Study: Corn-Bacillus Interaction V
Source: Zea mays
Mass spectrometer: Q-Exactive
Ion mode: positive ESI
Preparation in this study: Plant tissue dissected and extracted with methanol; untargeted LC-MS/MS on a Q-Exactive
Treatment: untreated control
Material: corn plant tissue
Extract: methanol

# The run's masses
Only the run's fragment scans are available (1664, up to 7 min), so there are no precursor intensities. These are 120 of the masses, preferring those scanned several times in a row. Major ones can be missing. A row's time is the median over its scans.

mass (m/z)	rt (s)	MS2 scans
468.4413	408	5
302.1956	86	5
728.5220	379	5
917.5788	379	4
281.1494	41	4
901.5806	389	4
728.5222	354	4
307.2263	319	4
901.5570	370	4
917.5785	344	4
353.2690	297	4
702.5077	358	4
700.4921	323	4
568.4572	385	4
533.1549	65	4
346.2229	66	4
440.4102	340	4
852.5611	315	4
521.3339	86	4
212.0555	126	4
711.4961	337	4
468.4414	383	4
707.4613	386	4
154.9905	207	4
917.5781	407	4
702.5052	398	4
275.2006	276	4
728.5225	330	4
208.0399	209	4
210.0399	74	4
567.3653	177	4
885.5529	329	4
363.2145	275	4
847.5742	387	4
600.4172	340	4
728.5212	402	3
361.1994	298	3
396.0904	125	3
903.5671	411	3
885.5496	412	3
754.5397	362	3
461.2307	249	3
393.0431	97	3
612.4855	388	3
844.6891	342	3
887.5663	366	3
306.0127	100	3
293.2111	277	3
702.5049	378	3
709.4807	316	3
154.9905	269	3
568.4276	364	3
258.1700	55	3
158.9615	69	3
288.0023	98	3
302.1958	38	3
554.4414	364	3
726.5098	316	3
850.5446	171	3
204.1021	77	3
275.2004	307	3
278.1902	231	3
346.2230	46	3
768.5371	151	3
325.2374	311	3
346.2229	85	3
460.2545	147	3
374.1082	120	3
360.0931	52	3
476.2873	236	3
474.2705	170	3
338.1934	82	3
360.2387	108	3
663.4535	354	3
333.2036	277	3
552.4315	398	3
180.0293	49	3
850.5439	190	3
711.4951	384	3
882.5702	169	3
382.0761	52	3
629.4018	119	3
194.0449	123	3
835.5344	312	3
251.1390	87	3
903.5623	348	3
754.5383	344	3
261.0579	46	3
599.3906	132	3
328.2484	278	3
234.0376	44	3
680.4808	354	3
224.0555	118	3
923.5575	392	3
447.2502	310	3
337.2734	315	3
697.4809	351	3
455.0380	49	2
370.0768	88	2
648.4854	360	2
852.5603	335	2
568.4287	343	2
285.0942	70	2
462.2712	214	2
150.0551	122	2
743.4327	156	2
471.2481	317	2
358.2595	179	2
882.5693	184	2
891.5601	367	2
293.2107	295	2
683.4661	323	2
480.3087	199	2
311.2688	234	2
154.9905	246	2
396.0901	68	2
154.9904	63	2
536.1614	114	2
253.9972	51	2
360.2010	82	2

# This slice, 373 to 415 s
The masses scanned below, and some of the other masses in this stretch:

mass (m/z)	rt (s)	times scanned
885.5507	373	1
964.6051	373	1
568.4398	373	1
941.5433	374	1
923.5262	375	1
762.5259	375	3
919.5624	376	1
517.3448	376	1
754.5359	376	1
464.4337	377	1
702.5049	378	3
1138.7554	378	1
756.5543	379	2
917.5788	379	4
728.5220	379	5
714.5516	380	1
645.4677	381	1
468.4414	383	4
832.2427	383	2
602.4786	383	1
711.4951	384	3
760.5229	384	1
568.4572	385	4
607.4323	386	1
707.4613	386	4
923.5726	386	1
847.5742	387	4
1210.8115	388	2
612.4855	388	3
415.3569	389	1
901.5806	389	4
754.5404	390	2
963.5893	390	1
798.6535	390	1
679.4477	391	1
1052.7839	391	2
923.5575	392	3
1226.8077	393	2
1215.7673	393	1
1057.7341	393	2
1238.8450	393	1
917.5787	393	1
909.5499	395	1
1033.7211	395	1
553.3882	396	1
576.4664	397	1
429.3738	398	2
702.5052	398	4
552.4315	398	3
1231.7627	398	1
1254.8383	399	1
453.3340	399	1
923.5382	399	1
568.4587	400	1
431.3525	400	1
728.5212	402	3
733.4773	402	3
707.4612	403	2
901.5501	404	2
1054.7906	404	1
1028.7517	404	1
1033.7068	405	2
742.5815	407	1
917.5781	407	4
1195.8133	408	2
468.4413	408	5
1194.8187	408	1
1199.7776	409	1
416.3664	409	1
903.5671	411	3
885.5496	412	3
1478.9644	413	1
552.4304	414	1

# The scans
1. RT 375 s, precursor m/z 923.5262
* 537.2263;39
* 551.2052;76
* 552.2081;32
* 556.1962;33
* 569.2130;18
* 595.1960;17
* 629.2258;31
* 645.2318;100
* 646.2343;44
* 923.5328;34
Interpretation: Ion formula probably C55H72N4NaO7+. This ion alone may not settle the call.
Assigned peaks: 595.1960: C34H28N4NaO5+; 923.5328: C55H72N4NaO7+ (precursor)

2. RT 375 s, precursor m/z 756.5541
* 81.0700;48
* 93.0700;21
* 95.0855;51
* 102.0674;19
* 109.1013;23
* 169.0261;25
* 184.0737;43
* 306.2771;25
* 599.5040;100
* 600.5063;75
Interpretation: [M+H]+ of C42H78NO8P; a weak lead is PE-NMe(16:1(9Z)/20:2(11Z,14Z)), CCCCCC=CCC=CCCCCCCCCCC(=O)OC(COC(=O)CCCCCCCC=CCCCCCC)COP(=O)(O)OCCNC or something close to it. A better scan would help confirm this.
Assigned peaks: 81.0700: C6H9+; 93.0700: C7H9+; 95.0855: C7H11+; 109.1013: C8H13+; 169.0261: C4H10O5P+; 184.0737: C5H15NO4P+; 599.5040: C39H67O4+

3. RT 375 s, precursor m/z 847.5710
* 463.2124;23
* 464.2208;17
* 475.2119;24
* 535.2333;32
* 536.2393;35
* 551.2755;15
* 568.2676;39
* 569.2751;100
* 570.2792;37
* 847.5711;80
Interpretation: Ion formula probably C53H75N4O5+.
Assigned peaks: 463.2124: C29H27N4O2+; 475.2119: C30H27N4O2+; 535.2333: C32H31N4O4+; 536.2393: C32H32N4O4+•; 551.2755: C34H37N3O4+•; 568.2676: C33H36N4O5+•; 569.2751: C33H37N4O5+; 847.5711: C53H75N4O5+ (precursor)

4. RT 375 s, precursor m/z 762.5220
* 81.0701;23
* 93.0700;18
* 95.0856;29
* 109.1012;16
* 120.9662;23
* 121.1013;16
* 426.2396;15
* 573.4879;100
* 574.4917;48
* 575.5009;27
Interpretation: Small ions: 121.1013 C9H13+, 109.1012 C8H13+, 95.0856 C7H11+, 93.0700 C7H9+, 81.0701 C6H9+. No confident formula. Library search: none.

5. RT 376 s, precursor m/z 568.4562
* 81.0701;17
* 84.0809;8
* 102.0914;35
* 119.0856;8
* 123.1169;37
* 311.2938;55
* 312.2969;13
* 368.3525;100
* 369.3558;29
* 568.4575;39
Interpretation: C33H62NO6+; most likely C33H61NO6 as [M+H]+. No structure assigned. A better scan would help confirm this.
Assigned peaks: 81.0701: C6H9+; 84.0809: C5H10N+; 102.0914: C5H12NO+; 119.0856: C9H11+; 311.2938: C20H39O2+; 368.3525: C23H46NO2+; 568.4575: C33H62NO6+ (precursor)
Chance of each structure for C33H61NO6 [M+H]+: 0.18 CCCCCCCCCCCCCCCCCC(=O)OCCN1C(C)(C)CC(OC(=O)CCC(=O)O)CC1(C)C (in silico); 0.82 something else

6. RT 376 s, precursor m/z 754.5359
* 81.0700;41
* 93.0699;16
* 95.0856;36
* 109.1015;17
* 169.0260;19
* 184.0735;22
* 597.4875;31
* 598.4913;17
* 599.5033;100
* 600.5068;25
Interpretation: C42H77NO8P+; most likely C42H76NO8P as [M+H]+. No structure assigned.
Assigned peaks: 81.0700: C6H9+; 93.0699: C7H9+; 95.0856: C7H11+; 109.1015: C8H13+; 169.0260: C4H10O5P+; 184.0735: C5H15NO4P+; 599.5033: C39H67O4+ loss of C3H10NO4P

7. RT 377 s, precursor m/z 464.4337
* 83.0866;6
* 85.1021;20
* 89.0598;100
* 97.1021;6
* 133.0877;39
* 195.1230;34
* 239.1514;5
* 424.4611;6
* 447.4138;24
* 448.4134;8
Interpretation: [M+NH4]+ of C26H54O5; a weak lead is 2-[2-[2-(2-octadecoxyethoxy)ethoxy]ethoxy]ethanol, CCCCCCCCCCCCCCCCCCOCCOCCOCCOCCO or something close to it. Likely class: Organooxygen compounds.
Assigned peaks: 85.1021: C6H13+; 97.1021: C7H13+; 195.1230: C8H19O5+

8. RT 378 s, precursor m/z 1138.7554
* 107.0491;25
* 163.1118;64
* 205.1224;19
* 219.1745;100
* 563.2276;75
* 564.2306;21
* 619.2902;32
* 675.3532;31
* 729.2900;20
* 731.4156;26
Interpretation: Ion formula probably C69H104NO12+.
Assigned peaks: 107.0491: C7H7O+; 163.1118: C11H15O+; 205.1224: C13H17O2+; 219.1745: C15H23O+; 675.3532: C40H51O9+; 729.2900: C41H45O12+; 731.4156: C44H59O9+
Chance of each structure for C69H100O12 [M+NH4]+: 0.11 CC(C)(C)c1cc(CCC(=O)OC(OC(=O)CCc2cc(C(C)(C)C)c(O)c(C(C)(C)C)c2)(OC(=O)CCc2cc(C(C)(C)C)c(O)c(C(C)(C)C)c2)OC(=O)CCc2cc(C(C)(C)C)c(O)c(C(C)(C)C)c2)cc(C(C)(C)C)c1O; 0.09 CC(C)(C)c1cc(CCC(=O)OCC(COC(=O)CCc2cc(C(C)(C)C)c(O)c(C(C)(C)C)c2)(COC(=O)CCc2cc(C(C)(C)C)c(O)c(C(C)(C)C)c2)COC(=O)CCc2cc(C(C)(C)C)c(O)c(C(C)(C)C)c2)ccc1O; 0.80 something else

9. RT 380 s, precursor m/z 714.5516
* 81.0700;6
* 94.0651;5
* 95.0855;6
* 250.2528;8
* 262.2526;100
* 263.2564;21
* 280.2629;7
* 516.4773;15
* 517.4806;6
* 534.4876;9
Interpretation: A weak lead: HexCer 34:2;O3, C40H75NO9, [M+H]+.
Assigned peaks: 81.0700: C6H9+; 94.0651: C6H8N+; 95.0855: C7H11+; 250.2528: C17H32N+; 262.2526: C18H32N+; 280.2629: C18H34NO+; 516.4773: C34H62NO2+ loss of C6H14O7; 534.4876: C34H64NO3+ loss of C6H12O6

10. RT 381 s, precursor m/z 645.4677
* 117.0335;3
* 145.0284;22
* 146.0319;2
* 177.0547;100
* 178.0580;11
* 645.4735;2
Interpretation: Ion formula probably C39H65O7+.
Assigned peaks: 145.0284: C9H5O2+; 177.0547: C10H9O3+; 645.4735: C39H65O7+ (precursor)

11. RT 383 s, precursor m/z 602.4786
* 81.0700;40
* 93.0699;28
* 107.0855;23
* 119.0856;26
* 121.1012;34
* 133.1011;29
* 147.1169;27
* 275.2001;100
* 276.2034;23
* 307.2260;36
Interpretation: Ion formula probably C37H64NO5+.
Assigned peaks: 81.0700: C6H9+; 93.0699: C7H9+; 107.0855: C8H11+; 119.0856: C9H11+; 121.1012: C9H13+; 133.1011: C10H13+; 147.1169: C11H15+; 275.2001: C18H27O2+; 307.2260: C19H31O3+

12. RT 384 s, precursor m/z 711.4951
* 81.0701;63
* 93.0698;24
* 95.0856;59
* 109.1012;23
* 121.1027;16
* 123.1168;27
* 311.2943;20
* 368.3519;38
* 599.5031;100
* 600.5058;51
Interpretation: [M+H]+ of C40H71O8P; a weak lead is CCCCCC=CCC=CCCCCCCCC(=O)OCC(COP(=O)(O)OC)OC(=O)CCCCCCCC=CCC=CCCCCC or something close to it.
Assigned peaks: 81.0701: C6H9+; 93.0698: C7H9+; 95.0856: C7H11+; 109.1012: C8H13+; 311.2943: C20H39O2+; 599.5031: C39H67O4+ loss of CH5O4P

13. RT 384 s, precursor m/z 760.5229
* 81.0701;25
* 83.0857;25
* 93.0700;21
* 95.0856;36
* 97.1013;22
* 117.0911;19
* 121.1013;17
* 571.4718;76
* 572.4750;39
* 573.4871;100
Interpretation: Small ions: 121.1013 C9H13+, 97.1013 C7H13+, 95.0856 C7H11+, 93.0700 C7H9+, 83.0857 C6H11+, 81.0701 C6H9+. No confident formula. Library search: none.

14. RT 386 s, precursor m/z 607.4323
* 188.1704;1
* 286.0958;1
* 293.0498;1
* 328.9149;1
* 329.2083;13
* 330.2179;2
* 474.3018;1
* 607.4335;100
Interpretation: Ion formula probably C37H60NaO5+.
Assigned peaks: 329.2083: C19H30NaO3+; 607.4335: C37H60NaO5+ (precursor)

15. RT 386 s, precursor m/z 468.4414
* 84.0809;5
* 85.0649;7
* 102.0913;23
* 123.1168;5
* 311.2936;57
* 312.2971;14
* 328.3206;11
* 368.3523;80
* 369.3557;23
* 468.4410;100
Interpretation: [M+H]+ of C29H57NO3; a weak lead is CCCCCCCCCCCCCCCCCC(=O)OCCN1C(C)(C)CC(O)CC1(C)C or something close to it. Likely class: Fatty Acyls.
Assigned peaks: 84.0809: C5H10N+; 85.0649: C5H9O+; 102.0913: C5H12NO+; 311.2936: C20H39O2+ loss of C9H19NO; 328.3206: C20H42NO2+ loss of C9H16O; 368.3523: C23H46NO2+ loss of C6H12O; 468.4410: C29H58NO3+ (precursor)

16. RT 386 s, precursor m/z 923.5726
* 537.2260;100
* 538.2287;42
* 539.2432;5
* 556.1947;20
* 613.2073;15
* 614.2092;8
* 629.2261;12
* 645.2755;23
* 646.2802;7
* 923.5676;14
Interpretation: C56H76N4NaO6+; most likely C56H76N4O6 as [M+Na]+. No structure assigned. Likely class: Tetrapyrroles and derivatives. This ion alone may not settle the call.
Assigned peaks: 556.1947: C33H29N2NaO5+•; 613.2073: C34H30N4NaO6+; 923.5676: C56H76N4NaO6+ (precursor)

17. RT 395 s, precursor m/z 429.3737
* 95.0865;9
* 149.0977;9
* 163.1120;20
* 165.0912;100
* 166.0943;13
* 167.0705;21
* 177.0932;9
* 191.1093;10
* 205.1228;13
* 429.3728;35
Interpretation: Composition C29H49O2+; not identified further. A better scan would help confirm this.
Assigned peaks: 95.0865: C7H11+; 163.1120: C11H15O+; 165.0912: C10H13O2+; 205.1228: C13H17O2+; 429.3728: C29H49O2+ (precursor)

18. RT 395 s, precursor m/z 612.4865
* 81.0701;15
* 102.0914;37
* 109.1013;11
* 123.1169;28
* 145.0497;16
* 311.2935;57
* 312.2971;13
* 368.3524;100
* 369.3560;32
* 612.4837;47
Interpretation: Ion formula probably C35H66NO7+.
Assigned peaks: 81.0701: C6H9+; 102.0914: C5H12NO+; 109.1013: C8H13+; 145.0497: C6H9O4+; 311.2935: C20H39O2+; 368.3524: C23H46NO2+; 612.4837: C35H66NO7+ (precursor)
Chance of each structure for C35H65NO7 [M+H]+: 0.20 CCCCCCCCCCCCCCCCCC(=O)OCCN1C(C)(C)CC(OC(=O)CCC(=O)OCCO)CC1(C)C (in silico); 0.80 something else

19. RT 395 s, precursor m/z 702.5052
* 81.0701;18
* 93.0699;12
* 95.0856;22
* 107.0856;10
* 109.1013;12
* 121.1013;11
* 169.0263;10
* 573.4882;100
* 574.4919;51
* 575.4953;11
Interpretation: Ion formula probably C38H73NO8P+.
Assigned peaks: 81.0701: C6H9+; 93.0699: C7H9+; 95.0856: C7H11+; 107.0856: C8H11+; 109.1013: C8H13+; 121.1013: C9H13+; 169.0263: C4H10O5P+; 573.4882: C37H65O4+
Chance of each structure for C38H69O8P [M+NH4]+: 0.13 CCC=CCC=CCC=CCCCCCCCC(=O)OC(COC(=O)CCCCCCCCCCCCCCC)COP(=O)(O)OC; 0.87 something else

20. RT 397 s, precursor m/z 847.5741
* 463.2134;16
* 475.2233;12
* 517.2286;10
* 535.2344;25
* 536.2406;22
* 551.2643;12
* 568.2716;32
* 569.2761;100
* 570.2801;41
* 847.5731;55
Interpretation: Ion formula probably C53H75N4O5+.
Assigned peaks: 463.2134: C29H27N4O2+; 475.2233: C28H31N2O5+; 535.2344: C32H31N4O4+; 536.2406: C34H34NO5+; 551.2643: C33H35N4O4+; 568.2716: C33H36N4O5+•; 569.2761: C33H37N4O5+; 847.5731: C53H75N4O5+ (precursor)

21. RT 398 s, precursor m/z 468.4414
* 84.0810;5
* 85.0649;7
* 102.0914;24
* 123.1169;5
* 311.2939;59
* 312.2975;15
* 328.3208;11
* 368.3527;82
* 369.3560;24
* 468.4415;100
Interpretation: [M+H]+ of C29H57NO3; a weak lead is CCCCCCCCCCCCCCCCCC(=O)OCCN1C(C)(C)CC(O)CC1(C)C or something close to it.
Assigned peaks: 84.0810: C5H10N+; 85.0649: C5H9O+; 102.0914: C5H12NO+; 311.2939: C20H39O2+ loss of C9H19NO; 328.3208: C20H42NO2+ loss of C9H16O; 368.3527: C23H46NO2+ loss of C6H12O; 468.4415: C29H58NO3+ (precursor)

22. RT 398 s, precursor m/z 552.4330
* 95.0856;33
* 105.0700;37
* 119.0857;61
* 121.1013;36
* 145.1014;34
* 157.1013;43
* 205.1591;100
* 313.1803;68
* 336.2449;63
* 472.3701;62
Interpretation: Small ions: 157.1013 C12H13+, 145.1014 C11H13+, 121.1013 C9H13+, 119.0857 C9H11+, 105.0700 C8H9+, 95.0856 C7H11+. No confident formula. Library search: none.

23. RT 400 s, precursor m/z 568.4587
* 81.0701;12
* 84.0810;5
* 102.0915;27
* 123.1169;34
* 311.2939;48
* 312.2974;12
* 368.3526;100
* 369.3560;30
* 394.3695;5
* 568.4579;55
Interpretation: C33H62NO6+; most likely C33H61NO6 as [M+H]+. No structure assigned.
Assigned peaks: 81.0701: C6H9+; 84.0810: C5H10N+; 102.0915: C5H12NO+; 311.2939: C20H39O2+; 368.3526: C23H46NO2+; 394.3695: C25H48NO2+ loss of C8H14O4; 568.4579: C33H62NO6+ (precursor)
Chance of each structure for C33H61NO6 [M+H]+: 0.21 CCCCCCCCCCCCCCCCCC(=O)OCCN1C(C)(C)CC(OC(=O)CCC(=O)O)CC1(C)C (in silico); 0.79 something else

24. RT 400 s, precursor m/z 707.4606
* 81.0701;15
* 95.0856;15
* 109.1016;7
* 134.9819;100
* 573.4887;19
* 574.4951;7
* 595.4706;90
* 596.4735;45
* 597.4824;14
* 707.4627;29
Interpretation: Ion formula probably C38H69NaO8P+. A better scan would help confirm this.
Assigned peaks: 81.0701: C6H9+; 95.0856: C7H11+; 109.1016: C8H13+; 134.9819: CH5NaO4P+; 597.4824: C37H66NaO4+ loss of CH3O4P; 707.4627: C38H69NaO8P+ (precursor)
Chance of each structure for C38H69O8P [M+Na]+: 0.12 CCC=CCC=CCC=CCCCCCCCC(=O)OC(COC(=O)CCCCCCCCCCCCCCC)COP(=O)(O)OC; 0.04 CCCC=CCC=CCCCCCCCC(=O)OC(COC(=O)CCCCCCCC=CCCCCCCCC)COP(=O)(O)OC; 0.04 CCC=CCC=CCC=CCCCCCCCCCC(=O)OC(COC(=O)CCCCCCCCCCCCC)COP(=O)(O)OC; 0.80 something else

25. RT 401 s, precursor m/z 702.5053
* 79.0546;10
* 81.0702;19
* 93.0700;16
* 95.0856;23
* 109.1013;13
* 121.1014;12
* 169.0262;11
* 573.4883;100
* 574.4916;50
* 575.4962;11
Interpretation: Ion formula probably C38H73NO8P+.
Assigned peaks: 79.0546: C6H7+; 81.0702: C6H9+; 93.0700: C7H9+; 95.0856: C7H11+; 109.1013: C8H13+; 121.1014: C9H13+; 169.0262: C4H10O5P+; 573.4883: C37H65O4+
Chance of each structure for C38H69O8P [M+NH4]+: 0.13 CCC=CCC=CCC=CCCCCCCCC(=O)OC(COC(=O)CCCCCCCCCCCCCCC)COP(=O)(O)OC; 0.87 something else

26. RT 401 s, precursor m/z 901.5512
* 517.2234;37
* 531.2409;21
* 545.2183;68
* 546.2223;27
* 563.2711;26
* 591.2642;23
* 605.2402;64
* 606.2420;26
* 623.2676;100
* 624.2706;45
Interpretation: C55H73N4O7+; most likely C55H72N4O7 as [M+H]+. No structure assigned. Likely class: Tetrapyrroles and derivatives. A better scan would help confirm this.
Assigned peaks: 545.2183: C33H29N4O4+; 591.2642: C35H35N4O5+; 605.2402: C35H33N4O6+
Chance of each structure for C55H72N4O7 [M+H]+: 0.20 C=Cc1c(C)c2cc3nc(c4c5[nH]c(cc6nc(cc1[nH]2)C(C=O)=C6CC)c(C)c5C(=O)C4(O)C(=O)OC)C(CCC(=O)OCC=C(C)CCCC(C)CCCC(C)CCCC(C)C)C3C; 0.80 something else

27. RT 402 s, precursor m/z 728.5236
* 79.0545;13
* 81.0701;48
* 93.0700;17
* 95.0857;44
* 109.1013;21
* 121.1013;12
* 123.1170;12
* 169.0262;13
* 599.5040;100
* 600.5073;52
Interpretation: Likely CCCCCC=CCC=CCCCCCCCC(=O)OCC(COP(=O)(O)OC)OC(=O)CCCCCCCC=CCC=CCCCCC or a close isomer (C40H71O8P, [M+NH4]+).
Assigned peaks: 79.0545: C6H7+; 81.0701: C6H9+; 93.0700: C7H9+; 95.0857: C7H11+; 109.1013: C8H13+; 121.1013: C9H13+; 169.0262: C4H10O5P+; 599.5040: C39H67O4+

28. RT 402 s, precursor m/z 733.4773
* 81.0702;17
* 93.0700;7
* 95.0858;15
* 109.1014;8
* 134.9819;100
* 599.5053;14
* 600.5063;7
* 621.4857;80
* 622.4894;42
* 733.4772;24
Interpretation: [M+Na]+ of C40H71O8P; a weak lead is CCCCCC=CCC=CCCCCCCCC(=O)OCC(COP(=O)(O)OC)OC(=O)CCCCCCCC=CCC=CCCCCC or something close to it.
Assigned peaks: 81.0702: C6H9+; 93.0700: C7H9+; 95.0858: C7H11+; 109.1014: C8H13+; 134.9819: CH5NaO4P+; 599.5053: C39H67O4+ loss of CH4NaO4P; 733.4772: C40H71NaO8P+ (precursor)

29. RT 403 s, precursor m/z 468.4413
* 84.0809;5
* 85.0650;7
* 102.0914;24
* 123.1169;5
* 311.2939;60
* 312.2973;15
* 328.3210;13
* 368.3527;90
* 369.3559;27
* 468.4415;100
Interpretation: [M+H]+ of C29H57NO3; a weak lead is CCCCCCCCCCCCCCCCCC(=O)OCCN1C(C)(C)CC(O)CC1(C)C or something close to it.
Assigned peaks: 84.0809: C5H10N+; 85.0650: C5H9O+; 102.0914: C5H12NO+; 311.2939: C20H39O2+ loss of C9H19NO; 328.3210: C20H42NO2+ loss of C9H16O; 368.3527: C23H46NO2+ loss of C6H12O; 468.4415: C29H58NO3+ (precursor)

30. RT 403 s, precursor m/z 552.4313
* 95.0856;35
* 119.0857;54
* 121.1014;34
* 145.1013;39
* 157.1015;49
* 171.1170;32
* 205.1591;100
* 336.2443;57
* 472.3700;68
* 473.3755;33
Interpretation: Small ions: 171.1170 C13H15+, 157.1015 C12H13+, 145.1013 C11H13+, 121.1014 C9H13+, 119.0857 C9H11+, 95.0856 C7H11+. No confident formula. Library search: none.

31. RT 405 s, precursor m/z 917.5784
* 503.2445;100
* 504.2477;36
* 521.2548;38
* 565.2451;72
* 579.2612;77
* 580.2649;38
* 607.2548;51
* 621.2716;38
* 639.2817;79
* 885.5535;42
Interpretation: Ion formula probably C56H77N4O7+.
Assigned peaks: 565.2451: C33H33N4O5+; 579.2612: C34H35N4O5+; 607.2548: C35H35N4O6+; 621.2716: C36H37N4O6+; 639.2817: C36H39N4O7+; 885.5535: C55H73N4O6+ loss of CH4O
Chance of each structure for C56H76N4O7 [M+H]+: 0.26 C=Cc1c(C)c2cc3nc(c4c5nc(cc6[nH]c(cc1[nH]2)c(C)c6CC)C(C)=C5C(=O)OC4(OC)C(=O)OC)C(CCC(=O)OCC=C(C)CCCC(C)CCCC(C)CCCC(C)C)C3C; 0.04 C=Cc1c2[nH]c(c1C)C=C1N=C(C(=C(O)C(=O)OC)C3=NC(=CC4=NC(=C2)C(C)=C4CC)C(C)=C3C(=O)OC)C(CCC(=O)OCC=C(C)CCCC(C)CCCC(C)CCCC(C)C)C1C; 0.70 something else

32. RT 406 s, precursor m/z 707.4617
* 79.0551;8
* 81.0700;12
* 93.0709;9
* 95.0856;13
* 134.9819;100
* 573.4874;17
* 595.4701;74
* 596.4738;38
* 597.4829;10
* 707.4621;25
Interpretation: Ion formula probably C38H69NaO8P+. A better scan would help confirm this.
Assigned peaks: 79.0551: C6H7+; 81.0700: C6H9+; 93.0709: C7H9+; 95.0856: C7H11+; 134.9819: CH5NaO4P+; 597.4829: C37H66NaO4+ loss of CH3O4P; 707.4621: C38H69NaO8P+ (precursor)
Chance of each structure for C38H69O8P [M+Na]+: 0.12 CCC=CCC=CCC=CCCCCCCCC(=O)OC(COC(=O)CCCCCCCCCCCCCCC)COP(=O)(O)OC; 0.04 CCCC=CCC=CCCCCCCCC(=O)OC(COC(=O)CCCCCCCC=CCCCCCCCC)COP(=O)(O)OC; 0.04 CCC=CCC=CCC=CCCCCCCCCCC(=O)OC(COC(=O)CCCCCCCCCCCCC)COP(=O)(O)OC; 0.80 something else

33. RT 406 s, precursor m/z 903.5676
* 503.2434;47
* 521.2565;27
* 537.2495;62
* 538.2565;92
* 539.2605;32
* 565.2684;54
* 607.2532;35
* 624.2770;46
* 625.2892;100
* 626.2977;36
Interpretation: C55H75N4O7+; most likely C55H74N4O7 as [M+H]+. No structure assigned. A better scan would help confirm this.
Assigned peaks: 537.2495: C32H33N4O4+; 607.2532: C35H35N4O6+; 625.2892: C37H41N2O7+; 626.2977: C37H42N2O7+•
Chance of each structure for C55H74N4O7 [M+H]+: 0.09 C=Cc1c(C)c2cc3nc(c4c5nc(cc6[nH]c(cc1[nH]2)c(C)c6CC)C(C)=C5C(=O)OC4(O)C(=O)OC)C(CCC(=O)OCC=C(C)CCCC(C)CCCC(C)CCCC(C)C)C3C; 0.05 CCC1=C(C)C2=NC1=CC1=C(C)C3=C(O)C(O)(C(=O)OC)C(=C4NC(=CC5=NC(=C2)C(C(C)=O)=C5C)C(C)C4CCC(=O)OCC=C(C)CCCC(C)CCCC(C)CCCC(C)C)C3=N1; 0.86 something else

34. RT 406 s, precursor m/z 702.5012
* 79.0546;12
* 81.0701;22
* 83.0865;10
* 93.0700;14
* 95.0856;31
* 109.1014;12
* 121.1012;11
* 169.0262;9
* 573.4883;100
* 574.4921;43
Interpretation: Ion formula probably C38H73NO8P+.
Assigned peaks: 79.0546: C6H7+; 81.0701: C6H9+; 83.0865: C6H11+; 93.0700: C7H9+; 95.0856: C7H11+; 109.1014: C8H13+; 121.1012: C9H13+; 169.0262: C4H10O5P+; 573.4883: C37H65O4+
Chance of each structure for C38H69O8P [M+NH4]+: 0.13 CCC=CCC=CCC=CCCCCCCCC(=O)OC(COC(=O)CCCCCCCCCCCCCCC)COP(=O)(O)OC; 0.87 something else

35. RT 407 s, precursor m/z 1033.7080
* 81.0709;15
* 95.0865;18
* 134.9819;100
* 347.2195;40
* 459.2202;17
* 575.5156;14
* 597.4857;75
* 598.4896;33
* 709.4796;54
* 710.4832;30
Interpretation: Small ions: 95.0865 C7H11+, 81.0709 C6H9+. No confident formula. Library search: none.

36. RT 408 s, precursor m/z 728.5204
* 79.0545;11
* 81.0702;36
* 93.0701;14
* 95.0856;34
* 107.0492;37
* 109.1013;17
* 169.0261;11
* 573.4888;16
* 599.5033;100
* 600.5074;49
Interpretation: Likely CCCCCC=CCC=CCCCCCCCC(=O)OCC(COP(=O)(O)OC)OC(=O)CCCCCCCC=CCC=CCCCCC or a close isomer (C40H71O8P, [M+NH4]+).
Assigned peaks: 79.0545: C6H7+; 81.0702: C6H9+; 93.0701: C7H9+; 95.0856: C7H11+; 107.0492: C7H7O+; 109.1013: C8H13+; 169.0261: C4H10O5P+; 573.4888: C37H65O4+ loss of C3H10NO4P; 599.5033: C39H67O4+

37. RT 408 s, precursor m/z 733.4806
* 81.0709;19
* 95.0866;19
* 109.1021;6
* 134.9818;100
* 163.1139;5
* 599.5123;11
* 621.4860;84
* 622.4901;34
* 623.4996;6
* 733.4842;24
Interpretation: [M+Na]+ of C40H71O8P; a weak lead is CCCCCC=CCC=CCCCCCCCC(=O)OCC(COP(=O)(O)OC)OC(=O)CCCCCCCC=CCC=CCCCCC or something close to it. A better scan would help confirm this.
Assigned peaks: 81.0709: C6H9+; 95.0866: C7H11+; 109.1021: C8H13+; 134.9818: CH5NaO4P+; 623.4996: C39H68NaO4+ loss of CH3O4P; 733.4842: C40H71NaO8P+ (precursor)

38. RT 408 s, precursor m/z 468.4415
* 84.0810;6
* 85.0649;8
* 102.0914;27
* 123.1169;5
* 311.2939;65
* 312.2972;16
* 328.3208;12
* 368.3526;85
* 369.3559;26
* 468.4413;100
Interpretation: [M+H]+ of C29H57NO3; a weak lead is CCCCCCCCCCCCCCCCCC(=O)OCCN1C(C)(C)CC(O)CC1(C)C or something close to it. Likely class: Fatty Acyls.
Assigned peaks: 84.0810: C5H10N+; 85.0649: C5H9O+; 102.0914: C5H12NO+; 311.2939: C20H39O2+ loss of C9H19NO; 328.3208: C20H42NO2+ loss of C9H16O; 368.3526: C23H46NO2+ loss of C6H12O; 468.4413: C29H58NO3+ (precursor)

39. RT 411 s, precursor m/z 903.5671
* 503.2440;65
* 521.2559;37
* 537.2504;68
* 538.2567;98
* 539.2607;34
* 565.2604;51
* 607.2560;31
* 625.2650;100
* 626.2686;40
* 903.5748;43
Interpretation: C55H75N4O7+; most likely C55H74N4O7 as [M+H]+. No structure assigned. A better scan would help confirm this.
Assigned peaks: 537.2504: C32H33N4O4+; 565.2604: C36H37O6+; 607.2560: C35H35N4O6+; 625.2650: C35H37N4O7+
Chance of each structure for C55H74N4O7 [M+H]+: 0.07 C=Cc1c(C)c2cc3nc(c4c5nc(cc6[nH]c(cc1[nH]2)c(C)c6CC)C(C)=C5C(=O)OC4(O)C(=O)OC)C(CCC(=O)OCC=C(C)CCCC(C)CCCC(C)CCCC(C)C)C3C; 0.04 CCC1=C(C)C2=NC1=CC1=C(C)C3=C(O)C(O)(C(=O)OC)C(=C4NC(=CC5=NC(=C2)C(C(C)=O)=C5C)C(C)C4CCC(=O)OCC=C(C)CCCC(C)CCCC(C)CCCC(C)C)C3=N1; 0.89 something else

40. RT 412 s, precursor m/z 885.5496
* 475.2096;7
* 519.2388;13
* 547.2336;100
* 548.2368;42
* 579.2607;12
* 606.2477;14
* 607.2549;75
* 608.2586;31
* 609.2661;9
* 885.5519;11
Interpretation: Comes out with scan 33, and the two masses fit one molecule, C55H74N4O7, as [M+H]+ there and [M+H-H2O]+ here. The ion is then C55H73N4O6+.
Assigned peaks: 475.2096: C29H31O6+; 519.2388: C32H31N4O3+; 547.2336: C33H31N4O4+; 579.2607: C34H35N4O5+; 606.2477: C35H34N4O6+•; 607.2549: C35H35N4O6+; 885.5519: C55H73N4O6+ (precursor)

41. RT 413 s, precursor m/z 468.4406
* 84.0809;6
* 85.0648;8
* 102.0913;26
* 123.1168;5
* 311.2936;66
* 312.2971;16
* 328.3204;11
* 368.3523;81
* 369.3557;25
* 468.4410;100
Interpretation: [M+H]+ of C29H57NO3; a weak lead is CCCCCCCCCCCCCCCCCC(=O)OCCN1C(C)(C)CC(O)CC1(C)C or something close to it.
Assigned peaks: 84.0809: C5H10N+; 85.0648: C5H9O+; 102.0913: C5H12NO+; 311.2936: C20H39O2+ loss of C9H19NO; 328.3204: C20H42NO2+ loss of C9H16O; 368.3523: C23H46NO2+ loss of C6H12O; 468.4410: C29H58NO3+ (precursor)

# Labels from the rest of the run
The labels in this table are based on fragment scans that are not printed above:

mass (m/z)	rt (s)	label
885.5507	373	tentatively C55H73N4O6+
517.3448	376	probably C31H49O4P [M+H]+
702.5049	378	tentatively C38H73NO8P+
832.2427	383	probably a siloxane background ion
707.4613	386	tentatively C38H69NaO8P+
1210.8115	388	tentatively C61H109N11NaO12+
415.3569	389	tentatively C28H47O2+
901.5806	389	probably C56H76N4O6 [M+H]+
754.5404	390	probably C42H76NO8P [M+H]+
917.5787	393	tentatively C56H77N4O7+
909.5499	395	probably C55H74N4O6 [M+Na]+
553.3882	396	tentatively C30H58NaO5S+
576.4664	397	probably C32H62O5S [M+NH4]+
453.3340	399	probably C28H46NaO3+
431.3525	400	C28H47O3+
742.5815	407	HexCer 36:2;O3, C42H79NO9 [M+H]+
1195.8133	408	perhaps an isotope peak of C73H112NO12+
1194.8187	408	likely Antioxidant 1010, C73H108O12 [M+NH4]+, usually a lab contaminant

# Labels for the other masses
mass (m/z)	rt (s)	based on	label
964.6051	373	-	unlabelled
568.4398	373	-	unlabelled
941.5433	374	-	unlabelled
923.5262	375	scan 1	tentatively C55H72N4NaO7+
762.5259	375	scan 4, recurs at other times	unlabelled (perhaps background, or a peak's tail)
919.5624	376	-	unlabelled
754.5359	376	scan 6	probably C42H76NO8P [M+H]+
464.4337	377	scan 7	tentatively 2-[2-[2-(2-octadecoxyethoxy)ethoxy]ethoxy]ethanol or an isomer, C26H54O5 [M+NH4]+, usually a lab contaminant
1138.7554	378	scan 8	tentatively C69H104NO12+
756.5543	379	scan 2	tentatively PE-NMe(16:1(9Z)/20:2(11Z,14Z)) or an isomer, C42H78NO8P [M+H]+
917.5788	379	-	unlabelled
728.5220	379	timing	probably [M+NH4]+ of the molecule that gives 711.4951 (C40H71O8P)
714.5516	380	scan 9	tentatively HexCer 34:2;O3, C40H75NO9 [M+H]+
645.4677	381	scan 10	tentatively C39H65O7+
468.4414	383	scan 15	tentatively CCCCCCCCCCCCCCCCCC(=O)OCCN1C(C)(C)CC(O)CC1(C)C or an isomer, C29H57NO3 [M+H]+, usually a lab contaminant
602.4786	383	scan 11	tentatively C37H64NO5+
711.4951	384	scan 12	tentatively CCCCCC=CCC=CCCCCCCCC(=O)OCC(COP(=O)(O)OC)OC(=O)CCCCCCCC=CCC=CCCCCC or an isomer, C40H71O8P [M+H]+
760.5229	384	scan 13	unlabelled
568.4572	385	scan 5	probably C33H61NO6 [M+H]+
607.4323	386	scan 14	tentatively C37H60NaO5+
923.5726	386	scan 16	probably C56H76N4O6 [M+Na]+
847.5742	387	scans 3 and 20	tentatively C53H75N4O5+
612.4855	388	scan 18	tentatively C35H66NO7+
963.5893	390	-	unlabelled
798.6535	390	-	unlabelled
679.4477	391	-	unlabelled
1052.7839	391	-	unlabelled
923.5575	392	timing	probably [M+Na]+ of the molecule that gives 901.5806 (C56H76N4O6)
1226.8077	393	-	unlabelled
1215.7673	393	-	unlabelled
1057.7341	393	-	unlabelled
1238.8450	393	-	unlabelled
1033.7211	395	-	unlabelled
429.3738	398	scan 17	probably C29H49O2+
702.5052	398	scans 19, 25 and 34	tentatively C38H73NO8P+
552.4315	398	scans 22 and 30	unlabelled
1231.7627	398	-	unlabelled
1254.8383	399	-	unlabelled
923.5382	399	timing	probably [M+Na]+ of the molecule that gives 901.5501 (C55H72N4O7)
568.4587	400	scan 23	probably C33H61NO6 [M+H]+
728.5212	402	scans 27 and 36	likely CCCCCC=CCC=CCCCCCCCC(=O)OCC(COP(=O)(O)OC)OC(=O)CCCCCCCC=CCC=CCCCCC or an isomer, C40H71O8P [M+NH4]+
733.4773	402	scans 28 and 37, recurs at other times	tentatively CCCCCC=CCC=CCCCCCCCC(=O)OCC(COP(=O)(O)OC)OC(=O)CCCCCCCC=CCC=CCCCCC or an isomer, C40H71O8P [M+Na]+ (perhaps background, or a peak's tail)
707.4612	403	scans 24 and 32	tentatively C38H69NaO8P+
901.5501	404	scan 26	probably C55H72N4O7 [M+H]+
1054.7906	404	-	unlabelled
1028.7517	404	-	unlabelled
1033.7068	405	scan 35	unlabelled
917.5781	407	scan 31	tentatively C56H77N4O7+
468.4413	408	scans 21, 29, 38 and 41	tentatively CCCCCCCCCCCCCCCCCC(=O)OCCN1C(C)(C)CC(O)CC1(C)C or an isomer, C29H57NO3 [M+H]+, usually a lab contaminant
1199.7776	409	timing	probably [M+Na]+ of the molecule that gives 1194.8187 (likely Antioxidant 1010), usually a lab contaminant
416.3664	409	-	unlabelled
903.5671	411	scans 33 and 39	probably C55H74N4O7 [M+H]+
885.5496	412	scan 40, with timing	probably [M+H-H2O]+ of the molecule that gives 903.5671 (C55H74N4O7)
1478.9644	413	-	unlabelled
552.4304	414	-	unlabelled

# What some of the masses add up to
- At 384 s, 2 masses probably come from one molecule, tentatively CCCCCC=CCC=CCCCCCCCC(=O)OCC(COP(=O)(O)OC)OC(=O)CCCCCCCC=CCC=CCCCCC or an isomer (C40H71O8P): 711.4951 [M+H]+ and 728.5220 [M+NH4]+.
- At 389 s, 2 masses probably come from one molecule, C56H76N4O6: 901.5806 [M+H]+ and 923.5575 [M+Na]+.
- At 404 s, 2 masses probably come from one molecule, C55H72N4O7: 901.5501 [M+H]+ and 923.5382 [M+Na]+.
- At 408 s, 2 masses probably come from one molecule, likely Antioxidant 1010 (C73H108O12), usually a lab contaminant: 1194.8187 [M+NH4]+ and 1199.7776 [M+Na]+.
- At 411 s, 2 masses probably come from one molecule, C55H74N4O7: 903.5671 [M+H]+ and 885.5496 [M+H-H2O]+.